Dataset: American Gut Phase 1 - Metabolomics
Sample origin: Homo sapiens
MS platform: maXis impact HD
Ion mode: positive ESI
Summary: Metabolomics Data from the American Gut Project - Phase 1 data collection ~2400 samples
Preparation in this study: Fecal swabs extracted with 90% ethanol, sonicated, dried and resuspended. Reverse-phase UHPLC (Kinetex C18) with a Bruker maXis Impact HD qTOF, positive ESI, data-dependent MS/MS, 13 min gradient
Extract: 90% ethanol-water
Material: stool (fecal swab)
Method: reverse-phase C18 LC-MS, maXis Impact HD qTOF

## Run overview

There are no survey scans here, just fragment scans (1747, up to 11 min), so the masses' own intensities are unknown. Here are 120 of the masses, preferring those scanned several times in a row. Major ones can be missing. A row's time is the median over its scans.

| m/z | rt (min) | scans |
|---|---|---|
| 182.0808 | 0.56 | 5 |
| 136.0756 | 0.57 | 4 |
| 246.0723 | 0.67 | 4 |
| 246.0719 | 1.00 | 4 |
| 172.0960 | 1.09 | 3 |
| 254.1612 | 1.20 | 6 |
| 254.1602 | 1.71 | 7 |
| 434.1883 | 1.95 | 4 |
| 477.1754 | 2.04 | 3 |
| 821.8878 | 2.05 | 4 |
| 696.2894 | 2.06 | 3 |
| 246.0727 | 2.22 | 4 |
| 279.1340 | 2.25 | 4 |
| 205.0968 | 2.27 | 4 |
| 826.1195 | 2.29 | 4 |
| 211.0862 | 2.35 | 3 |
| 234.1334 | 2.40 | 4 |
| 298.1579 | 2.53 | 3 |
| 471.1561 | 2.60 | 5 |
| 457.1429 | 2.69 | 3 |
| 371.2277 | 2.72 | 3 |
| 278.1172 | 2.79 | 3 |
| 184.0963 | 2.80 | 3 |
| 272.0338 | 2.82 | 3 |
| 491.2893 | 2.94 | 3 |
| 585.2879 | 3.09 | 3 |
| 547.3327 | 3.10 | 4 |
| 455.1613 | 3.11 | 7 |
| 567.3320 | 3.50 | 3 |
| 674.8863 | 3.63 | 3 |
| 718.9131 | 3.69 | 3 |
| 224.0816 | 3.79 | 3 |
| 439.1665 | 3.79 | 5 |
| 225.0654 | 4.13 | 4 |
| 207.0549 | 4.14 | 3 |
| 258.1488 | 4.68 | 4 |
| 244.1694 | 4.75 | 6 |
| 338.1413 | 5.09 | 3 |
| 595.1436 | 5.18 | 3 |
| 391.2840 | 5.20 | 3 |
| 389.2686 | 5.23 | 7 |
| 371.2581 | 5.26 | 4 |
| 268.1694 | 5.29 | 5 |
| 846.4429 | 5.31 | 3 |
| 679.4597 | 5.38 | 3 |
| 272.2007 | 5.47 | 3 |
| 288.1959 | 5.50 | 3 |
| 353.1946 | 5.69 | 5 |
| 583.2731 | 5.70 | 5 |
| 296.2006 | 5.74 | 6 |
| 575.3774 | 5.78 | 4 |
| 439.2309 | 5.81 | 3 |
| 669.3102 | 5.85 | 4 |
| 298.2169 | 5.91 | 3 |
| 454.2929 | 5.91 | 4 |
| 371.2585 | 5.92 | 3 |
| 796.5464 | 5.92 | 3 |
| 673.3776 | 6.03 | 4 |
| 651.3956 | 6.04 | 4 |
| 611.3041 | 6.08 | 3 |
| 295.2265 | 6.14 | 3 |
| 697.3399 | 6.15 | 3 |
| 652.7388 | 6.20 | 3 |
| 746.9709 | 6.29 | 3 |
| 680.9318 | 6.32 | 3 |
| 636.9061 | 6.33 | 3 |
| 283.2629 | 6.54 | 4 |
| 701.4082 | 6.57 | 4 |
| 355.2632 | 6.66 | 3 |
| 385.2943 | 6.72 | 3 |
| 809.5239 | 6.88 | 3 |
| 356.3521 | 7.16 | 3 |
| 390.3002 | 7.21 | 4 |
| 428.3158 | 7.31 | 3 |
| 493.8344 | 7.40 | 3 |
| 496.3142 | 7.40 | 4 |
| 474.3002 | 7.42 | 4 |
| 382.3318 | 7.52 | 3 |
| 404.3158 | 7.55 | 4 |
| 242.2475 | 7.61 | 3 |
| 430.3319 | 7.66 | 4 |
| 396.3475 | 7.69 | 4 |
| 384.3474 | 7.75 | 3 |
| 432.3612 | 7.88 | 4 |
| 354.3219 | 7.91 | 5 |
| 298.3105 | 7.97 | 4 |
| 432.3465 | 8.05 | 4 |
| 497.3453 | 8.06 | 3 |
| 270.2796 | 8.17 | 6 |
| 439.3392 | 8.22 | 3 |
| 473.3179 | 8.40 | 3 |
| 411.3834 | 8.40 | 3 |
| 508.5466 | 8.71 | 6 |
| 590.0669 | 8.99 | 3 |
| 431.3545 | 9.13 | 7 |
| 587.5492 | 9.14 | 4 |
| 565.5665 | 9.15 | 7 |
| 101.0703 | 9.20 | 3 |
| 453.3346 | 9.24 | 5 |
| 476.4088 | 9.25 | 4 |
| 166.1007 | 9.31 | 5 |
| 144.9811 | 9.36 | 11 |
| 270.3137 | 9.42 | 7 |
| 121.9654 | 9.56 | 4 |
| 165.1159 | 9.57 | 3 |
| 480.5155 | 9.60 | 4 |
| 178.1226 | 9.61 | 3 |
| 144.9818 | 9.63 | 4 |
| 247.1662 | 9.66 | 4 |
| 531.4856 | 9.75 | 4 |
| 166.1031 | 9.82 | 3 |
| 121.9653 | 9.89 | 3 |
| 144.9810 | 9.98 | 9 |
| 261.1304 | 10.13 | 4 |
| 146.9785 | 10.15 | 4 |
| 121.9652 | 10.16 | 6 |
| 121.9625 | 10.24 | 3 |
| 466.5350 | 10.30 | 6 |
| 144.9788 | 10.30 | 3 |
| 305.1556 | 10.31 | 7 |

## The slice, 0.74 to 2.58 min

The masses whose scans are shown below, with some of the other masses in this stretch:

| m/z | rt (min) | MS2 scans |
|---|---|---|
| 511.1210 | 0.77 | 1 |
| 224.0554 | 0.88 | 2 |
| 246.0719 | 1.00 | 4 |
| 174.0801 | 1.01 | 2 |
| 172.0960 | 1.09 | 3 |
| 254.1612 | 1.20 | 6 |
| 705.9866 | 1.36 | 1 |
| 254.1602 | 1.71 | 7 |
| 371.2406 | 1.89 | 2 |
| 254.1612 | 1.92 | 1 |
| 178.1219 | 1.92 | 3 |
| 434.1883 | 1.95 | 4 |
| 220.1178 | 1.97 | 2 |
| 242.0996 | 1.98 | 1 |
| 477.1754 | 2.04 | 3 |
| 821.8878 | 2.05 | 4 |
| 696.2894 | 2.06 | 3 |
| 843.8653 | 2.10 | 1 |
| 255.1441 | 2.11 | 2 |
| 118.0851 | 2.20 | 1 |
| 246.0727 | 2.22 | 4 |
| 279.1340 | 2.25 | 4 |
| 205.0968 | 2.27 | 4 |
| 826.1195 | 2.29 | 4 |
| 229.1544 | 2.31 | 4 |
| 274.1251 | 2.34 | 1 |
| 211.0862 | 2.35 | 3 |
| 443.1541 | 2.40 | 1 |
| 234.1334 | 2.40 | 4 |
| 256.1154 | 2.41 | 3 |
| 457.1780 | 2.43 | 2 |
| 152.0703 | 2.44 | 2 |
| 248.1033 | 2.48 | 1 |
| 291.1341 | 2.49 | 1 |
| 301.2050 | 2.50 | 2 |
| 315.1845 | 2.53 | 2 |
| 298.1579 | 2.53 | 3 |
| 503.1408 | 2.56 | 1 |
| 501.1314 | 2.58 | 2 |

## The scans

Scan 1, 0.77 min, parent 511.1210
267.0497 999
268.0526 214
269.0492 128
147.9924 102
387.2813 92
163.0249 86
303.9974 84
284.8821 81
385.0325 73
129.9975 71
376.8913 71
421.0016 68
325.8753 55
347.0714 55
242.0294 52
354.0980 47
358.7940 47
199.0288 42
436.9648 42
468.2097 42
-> Ion formula probably C24H24NaO11+.
Annotated peaks: m/z 267.0497 C12H11O7+; m/z 269.0492 C8H13O10+; m/z 347.0714 C15H16NaO8+

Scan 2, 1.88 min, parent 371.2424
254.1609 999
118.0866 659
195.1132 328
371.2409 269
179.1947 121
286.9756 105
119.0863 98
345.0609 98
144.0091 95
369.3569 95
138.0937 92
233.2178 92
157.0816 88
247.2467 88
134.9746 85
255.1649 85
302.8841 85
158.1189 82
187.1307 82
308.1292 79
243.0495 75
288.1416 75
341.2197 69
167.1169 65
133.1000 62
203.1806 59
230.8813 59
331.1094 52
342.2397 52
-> Small ions: 118.0866 C5H12NO2+. Formula: undetermined. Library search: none.

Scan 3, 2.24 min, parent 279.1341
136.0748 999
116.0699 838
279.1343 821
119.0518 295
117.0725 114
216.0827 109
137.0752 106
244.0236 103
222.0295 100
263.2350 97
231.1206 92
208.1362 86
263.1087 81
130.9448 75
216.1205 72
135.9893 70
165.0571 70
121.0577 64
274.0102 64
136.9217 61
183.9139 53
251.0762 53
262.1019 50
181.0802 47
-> [M+H]+ of C14H18N2O4; probably tyrosyl-proline, NC(Cc1ccc(O)cc1)C(=O)N1CCCC1C(=O)O or a near isomer. Likely class: Carboxylic acids and derivatives. A better scan would help confirm this.
Annotated peaks: m/z 116.0699 C5H10NO2+; m/z 136.0748 C8H10NO+; m/z 279.1343 C14H19N2O4+ (precursor)

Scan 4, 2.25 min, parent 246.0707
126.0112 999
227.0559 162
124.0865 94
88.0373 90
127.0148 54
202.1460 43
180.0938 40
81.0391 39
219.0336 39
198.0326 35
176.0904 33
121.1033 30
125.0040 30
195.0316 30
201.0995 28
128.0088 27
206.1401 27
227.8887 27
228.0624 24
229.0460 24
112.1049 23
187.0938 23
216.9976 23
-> Reads as iron adduct ion (FeC10H22OS+).

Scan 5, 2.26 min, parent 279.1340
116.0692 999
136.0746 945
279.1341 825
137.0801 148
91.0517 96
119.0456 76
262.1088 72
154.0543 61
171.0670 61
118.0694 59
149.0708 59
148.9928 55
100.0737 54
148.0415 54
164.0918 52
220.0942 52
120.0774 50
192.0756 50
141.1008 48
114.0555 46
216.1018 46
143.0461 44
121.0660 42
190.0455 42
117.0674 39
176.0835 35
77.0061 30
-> The ion is C14H19N2O4+. A better scan would help confirm this.

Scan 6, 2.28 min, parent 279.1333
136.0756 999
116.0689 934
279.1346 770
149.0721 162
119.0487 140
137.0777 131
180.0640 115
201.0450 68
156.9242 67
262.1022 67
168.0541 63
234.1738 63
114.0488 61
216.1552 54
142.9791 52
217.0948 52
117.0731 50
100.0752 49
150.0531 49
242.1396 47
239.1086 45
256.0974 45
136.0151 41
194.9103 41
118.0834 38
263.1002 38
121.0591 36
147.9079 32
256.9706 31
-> [M+H]+ of C14H18N2O4; probably tyrosyl-proline, NC(Cc1ccc(O)cc1)C(=O)N1CCCC1C(=O)O or a near isomer. Likely class: Carboxylic acids and derivatives. A better scan would help confirm this.
Annotated peaks: m/z 100.0752 C5H10NO+; m/z 119.0487 C8H7O+; m/z 136.0756 C8H10NO+; m/z 180.0640 C9H10NO3+ (C5H9NO lost); m/z 279.1346 C14H19N2O4+ (precursor)

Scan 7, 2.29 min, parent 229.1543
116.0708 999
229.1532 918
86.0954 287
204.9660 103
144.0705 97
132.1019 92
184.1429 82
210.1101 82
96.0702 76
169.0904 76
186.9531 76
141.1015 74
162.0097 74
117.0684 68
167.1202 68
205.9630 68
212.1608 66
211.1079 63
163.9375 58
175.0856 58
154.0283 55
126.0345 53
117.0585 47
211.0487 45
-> Likely formula C11H20N2O3 ([M+H]+, ion C11H21N2O3+).
Possible structures for C11H20N2O3 [M+H]+ (probability): H-Ile-Pro-OH, CCC(C)C(N)C(=O)N1CCCC1C(=O)O, p=0.10; none of these, p=0.90
Annotated peaks: m/z 86.0954 C5H12N+; m/z 116.0708 C5H10NO2+; m/z 132.1019 C6H14NO2+ (C5H7NO lost); m/z 141.1015 C7H13N2O+ (C4H8O2 lost); m/z 229.1532 C11H21N2O3+ (precursor)

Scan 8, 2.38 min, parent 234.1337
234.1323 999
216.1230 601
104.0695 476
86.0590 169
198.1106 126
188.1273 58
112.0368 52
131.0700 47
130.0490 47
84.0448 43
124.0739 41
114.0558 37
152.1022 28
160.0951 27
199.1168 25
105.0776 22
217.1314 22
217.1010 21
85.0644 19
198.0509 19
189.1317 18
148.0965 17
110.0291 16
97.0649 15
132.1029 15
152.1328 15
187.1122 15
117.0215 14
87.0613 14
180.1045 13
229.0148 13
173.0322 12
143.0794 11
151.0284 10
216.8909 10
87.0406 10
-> Tentatively Hopantenic acid, CC(C)(CO)C(O)C(=O)NCCCC(=O)O or a related isomer (C10H19NO5, [M+H]+).
Possible structures for C10H19NO5 [M+H]+ (probability): Hopantenic acid, CC(C)(CO)C(O)C(=O)NCCCC(=O)O, p=0.34; CC(CNC(=O)C(O)C(C)(C)CO)C(=O)O, p=0.29; CC(CC(=O)O)NC(=O)C(O)C(C)(C)CO, p=0.03; none of these, p=0.34
Annotated peaks: m/z 84.0448 C4H6NO+; m/z 86.0590 C4H8NO+; m/z 104.0695 C4H10NO2+; m/z 130.0490 C5H8NO3+; m/z 131.0700 C6H11O3+; m/z 188.1273 C9H18NO3+ (CH2O2 lost); m/z 216.1230 C10H18NO4+ (H2O lost); m/z 234.1323 C10H20NO5+ (precursor)

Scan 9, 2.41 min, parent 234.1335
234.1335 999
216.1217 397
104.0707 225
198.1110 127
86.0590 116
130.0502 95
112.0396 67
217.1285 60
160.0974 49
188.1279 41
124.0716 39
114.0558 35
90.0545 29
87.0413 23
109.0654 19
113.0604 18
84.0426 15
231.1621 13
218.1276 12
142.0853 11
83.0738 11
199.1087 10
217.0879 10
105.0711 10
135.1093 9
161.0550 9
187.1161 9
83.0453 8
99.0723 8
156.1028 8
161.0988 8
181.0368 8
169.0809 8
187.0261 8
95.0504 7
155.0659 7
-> Tentatively Hopantenic acid, CC(C)(CO)C(O)C(=O)NCCCC(=O)O or a related isomer (C10H19NO5, [M+H]+).
Possible structures for C10H19NO5 [M+H]+ (probability): Hopantenic acid, CC(C)(CO)C(O)C(=O)NCCCC(=O)O, p=0.34; CC(CNC(=O)C(O)C(C)(C)CO)C(=O)O, p=0.29; CC(CC(=O)O)NC(=O)C(O)C(C)(C)CO, p=0.03; none of these, p=0.34
Annotated peaks: m/z 86.0590 C4H8NO+; m/z 90.0545 C3H8NO2+; m/z 104.0707 C4H10NO2+; m/z 109.0654 C7H9O+; m/z 112.0396 C5H6NO2+; m/z 130.0502 C5H8NO3+; m/z 188.1279 C9H18NO3+ (CH2O2 lost); m/z 198.1110 C10H16NO3+ (2 H2O lost); m/z 216.1217 C10H18NO4+ (H2O lost); m/z 234.1335 C10H20NO5+ (precursor)

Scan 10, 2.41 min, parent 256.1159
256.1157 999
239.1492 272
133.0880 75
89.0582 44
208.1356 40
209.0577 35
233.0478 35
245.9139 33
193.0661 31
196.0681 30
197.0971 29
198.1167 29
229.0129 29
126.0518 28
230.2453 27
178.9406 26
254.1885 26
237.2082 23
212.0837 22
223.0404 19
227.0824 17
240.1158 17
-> Elutes with scan 8, and the two masses fit one molecule, C10H19NO5, as [M+H]+ there and [M+Na]+ here. That would make the ion C10H19NNaO5+.

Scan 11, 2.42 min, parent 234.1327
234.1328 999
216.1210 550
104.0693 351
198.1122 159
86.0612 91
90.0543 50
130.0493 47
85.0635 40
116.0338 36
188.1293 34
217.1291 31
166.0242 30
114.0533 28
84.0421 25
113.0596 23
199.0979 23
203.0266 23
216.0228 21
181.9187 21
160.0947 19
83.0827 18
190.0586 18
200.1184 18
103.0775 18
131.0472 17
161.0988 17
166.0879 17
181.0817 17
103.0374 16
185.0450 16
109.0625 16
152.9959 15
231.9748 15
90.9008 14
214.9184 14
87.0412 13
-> The ion is C10H20NO5+.

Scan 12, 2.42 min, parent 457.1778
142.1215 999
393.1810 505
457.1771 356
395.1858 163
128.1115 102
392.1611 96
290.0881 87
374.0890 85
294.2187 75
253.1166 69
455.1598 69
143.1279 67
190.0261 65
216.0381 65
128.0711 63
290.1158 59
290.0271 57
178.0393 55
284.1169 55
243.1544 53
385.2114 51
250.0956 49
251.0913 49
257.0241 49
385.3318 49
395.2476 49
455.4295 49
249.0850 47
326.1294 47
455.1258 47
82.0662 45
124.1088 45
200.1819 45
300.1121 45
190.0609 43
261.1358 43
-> Small ions: 143.1279 C6H15N4+, 128.0711 C6H10NO2+. Formula: undetermined. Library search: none.

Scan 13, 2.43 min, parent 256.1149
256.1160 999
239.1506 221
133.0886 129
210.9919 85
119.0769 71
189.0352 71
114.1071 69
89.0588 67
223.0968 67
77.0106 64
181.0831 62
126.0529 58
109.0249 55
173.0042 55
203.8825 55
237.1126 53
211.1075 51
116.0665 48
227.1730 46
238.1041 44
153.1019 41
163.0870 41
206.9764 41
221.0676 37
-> Appears at about the same time as scan 8, and together they fit one molecule, C10H19NO5, as [M+H]+ there and [M+Na]+ here. The ion is then C10H19NNaO5+.

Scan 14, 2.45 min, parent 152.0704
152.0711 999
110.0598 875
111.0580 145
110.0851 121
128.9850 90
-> Likely formula C8H9NO2 ([M+H]+, ion C8H10NO2+).
Possible structures for C8H9NO2 [M+H]+ (probability): Acetaminophen, CC(=O)Nc1ccc(O)cc1, p=0.27; none of these, p=0.73
Annotated peaks: m/z 110.0598 C6H8NO+ (C2H2O lost); m/z 152.0711 C8H10NO2+ (precursor)

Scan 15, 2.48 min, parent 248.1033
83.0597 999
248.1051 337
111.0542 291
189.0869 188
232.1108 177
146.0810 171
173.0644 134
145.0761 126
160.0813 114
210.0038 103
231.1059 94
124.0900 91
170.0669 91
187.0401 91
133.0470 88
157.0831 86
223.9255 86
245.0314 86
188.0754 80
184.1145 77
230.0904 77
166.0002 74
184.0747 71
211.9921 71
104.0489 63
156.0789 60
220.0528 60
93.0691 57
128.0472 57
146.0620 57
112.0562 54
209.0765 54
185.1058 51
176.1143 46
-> Ion formula probably C12H14N3O3+.
Annotated peaks: m/z 83.0597 C4H7N2+; m/z 93.0691 C7H9+; m/z 104.0489 C7H6N+; m/z 111.0542 C5H7N2O+; m/z 145.0761 C9H9N2+; m/z 230.0904 C12H12N3O2+ (H2O lost); m/z 248.1051 C12H14N3O3+ (precursor)

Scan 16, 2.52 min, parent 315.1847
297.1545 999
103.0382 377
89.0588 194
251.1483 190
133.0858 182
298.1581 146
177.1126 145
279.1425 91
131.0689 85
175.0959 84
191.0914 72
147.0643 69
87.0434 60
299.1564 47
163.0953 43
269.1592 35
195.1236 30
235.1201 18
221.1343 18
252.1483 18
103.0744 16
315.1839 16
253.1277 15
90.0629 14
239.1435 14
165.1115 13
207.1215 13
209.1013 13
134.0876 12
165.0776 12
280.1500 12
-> Reads as magnesium adduct ion (MgC15H31O3S+).

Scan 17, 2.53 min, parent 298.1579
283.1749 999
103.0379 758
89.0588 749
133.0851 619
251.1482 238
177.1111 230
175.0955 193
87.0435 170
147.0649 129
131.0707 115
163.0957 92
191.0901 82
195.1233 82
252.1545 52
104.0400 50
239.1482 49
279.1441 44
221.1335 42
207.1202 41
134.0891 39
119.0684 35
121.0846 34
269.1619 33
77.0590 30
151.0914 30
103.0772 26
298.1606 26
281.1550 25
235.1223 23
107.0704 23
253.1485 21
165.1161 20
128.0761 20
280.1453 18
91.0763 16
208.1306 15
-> Small ions: 103.0379 C4H7O3+, 89.0588 C4H9O2+, 87.0435 C4H7O2+. Possible markers: 89.0588 (polyethylene glycol unit). Formula: undetermined. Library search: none.

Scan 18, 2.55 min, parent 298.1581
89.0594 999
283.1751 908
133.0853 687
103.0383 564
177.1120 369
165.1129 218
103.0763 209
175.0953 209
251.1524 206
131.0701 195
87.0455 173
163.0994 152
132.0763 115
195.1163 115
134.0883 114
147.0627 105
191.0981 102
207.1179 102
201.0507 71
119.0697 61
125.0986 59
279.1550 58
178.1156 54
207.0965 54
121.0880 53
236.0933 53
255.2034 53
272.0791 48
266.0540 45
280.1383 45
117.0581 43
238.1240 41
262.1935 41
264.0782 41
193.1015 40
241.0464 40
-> Small ions: 89.0594 C4H9O2+. Possible markers: 89.0594 (polyethylene glycol unit). Formula: undetermined. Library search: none.

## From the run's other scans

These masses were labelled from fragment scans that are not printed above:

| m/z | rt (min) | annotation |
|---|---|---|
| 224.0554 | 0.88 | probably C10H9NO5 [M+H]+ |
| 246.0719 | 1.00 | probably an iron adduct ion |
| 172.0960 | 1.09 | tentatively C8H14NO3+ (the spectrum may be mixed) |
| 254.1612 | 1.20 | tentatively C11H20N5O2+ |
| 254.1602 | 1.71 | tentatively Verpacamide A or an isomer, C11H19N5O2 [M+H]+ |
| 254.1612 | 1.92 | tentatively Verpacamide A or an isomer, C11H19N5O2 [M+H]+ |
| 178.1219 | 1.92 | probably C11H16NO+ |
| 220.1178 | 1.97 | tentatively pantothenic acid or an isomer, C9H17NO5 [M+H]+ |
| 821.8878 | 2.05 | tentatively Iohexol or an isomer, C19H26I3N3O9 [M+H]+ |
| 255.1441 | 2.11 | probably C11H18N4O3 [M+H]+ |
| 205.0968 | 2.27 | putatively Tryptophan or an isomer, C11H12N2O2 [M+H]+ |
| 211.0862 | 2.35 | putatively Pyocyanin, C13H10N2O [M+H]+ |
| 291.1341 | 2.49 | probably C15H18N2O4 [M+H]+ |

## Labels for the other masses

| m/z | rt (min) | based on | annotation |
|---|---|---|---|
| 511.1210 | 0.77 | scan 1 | tentatively C24H24NaO11+ |
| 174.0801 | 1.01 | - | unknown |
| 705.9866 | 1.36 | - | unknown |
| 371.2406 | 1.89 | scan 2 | unknown |
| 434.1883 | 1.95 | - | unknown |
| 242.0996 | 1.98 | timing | probably [M+Na]+ of the molecule that gives 220.1178 (tentatively pantothenic acid or an isomer) |
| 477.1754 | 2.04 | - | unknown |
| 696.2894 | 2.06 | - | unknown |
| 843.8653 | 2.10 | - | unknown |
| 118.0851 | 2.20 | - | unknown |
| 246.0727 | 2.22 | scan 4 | probably an iron adduct ion |
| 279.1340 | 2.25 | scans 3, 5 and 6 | likely tyrosyl-proline or an isomer, C14H18N2O4 [M+H]+ |
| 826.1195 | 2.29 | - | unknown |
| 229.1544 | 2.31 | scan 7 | probably C11H20N2O3 [M+H]+ |
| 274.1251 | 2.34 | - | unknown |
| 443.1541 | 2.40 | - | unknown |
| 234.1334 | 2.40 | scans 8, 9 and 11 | tentatively Hopantenic acid or an isomer, C10H19NO5 [M+H]+ |
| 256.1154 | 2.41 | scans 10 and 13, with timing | probably [M+Na]+ of the molecule that gives 234.1334 (tentatively Hopantenic acid or an isomer) |
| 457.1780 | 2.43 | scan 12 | unknown |
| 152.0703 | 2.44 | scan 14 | probably C8H9NO2 [M+H]+ |
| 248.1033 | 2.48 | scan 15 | tentatively C12H14N3O3+ |
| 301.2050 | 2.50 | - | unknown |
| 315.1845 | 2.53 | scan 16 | probably a magnesium adduct ion |
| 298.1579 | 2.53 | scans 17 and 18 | unknown |
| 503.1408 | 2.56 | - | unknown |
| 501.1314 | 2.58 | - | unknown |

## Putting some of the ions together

- At 1.97 min, 2 masses probably come from one molecule, tentatively pantothenic acid or an isomer (C9H17NO5): 220.1178 [M+H]+ and 242.0996 [M+Na]+.
- At 2.40 min, 2 masses probably come from one molecule, tentatively Hopantenic acid or an isomer (C10H19NO5): 234.1334 [M+H]+ and 256.1154 [M+Na]+.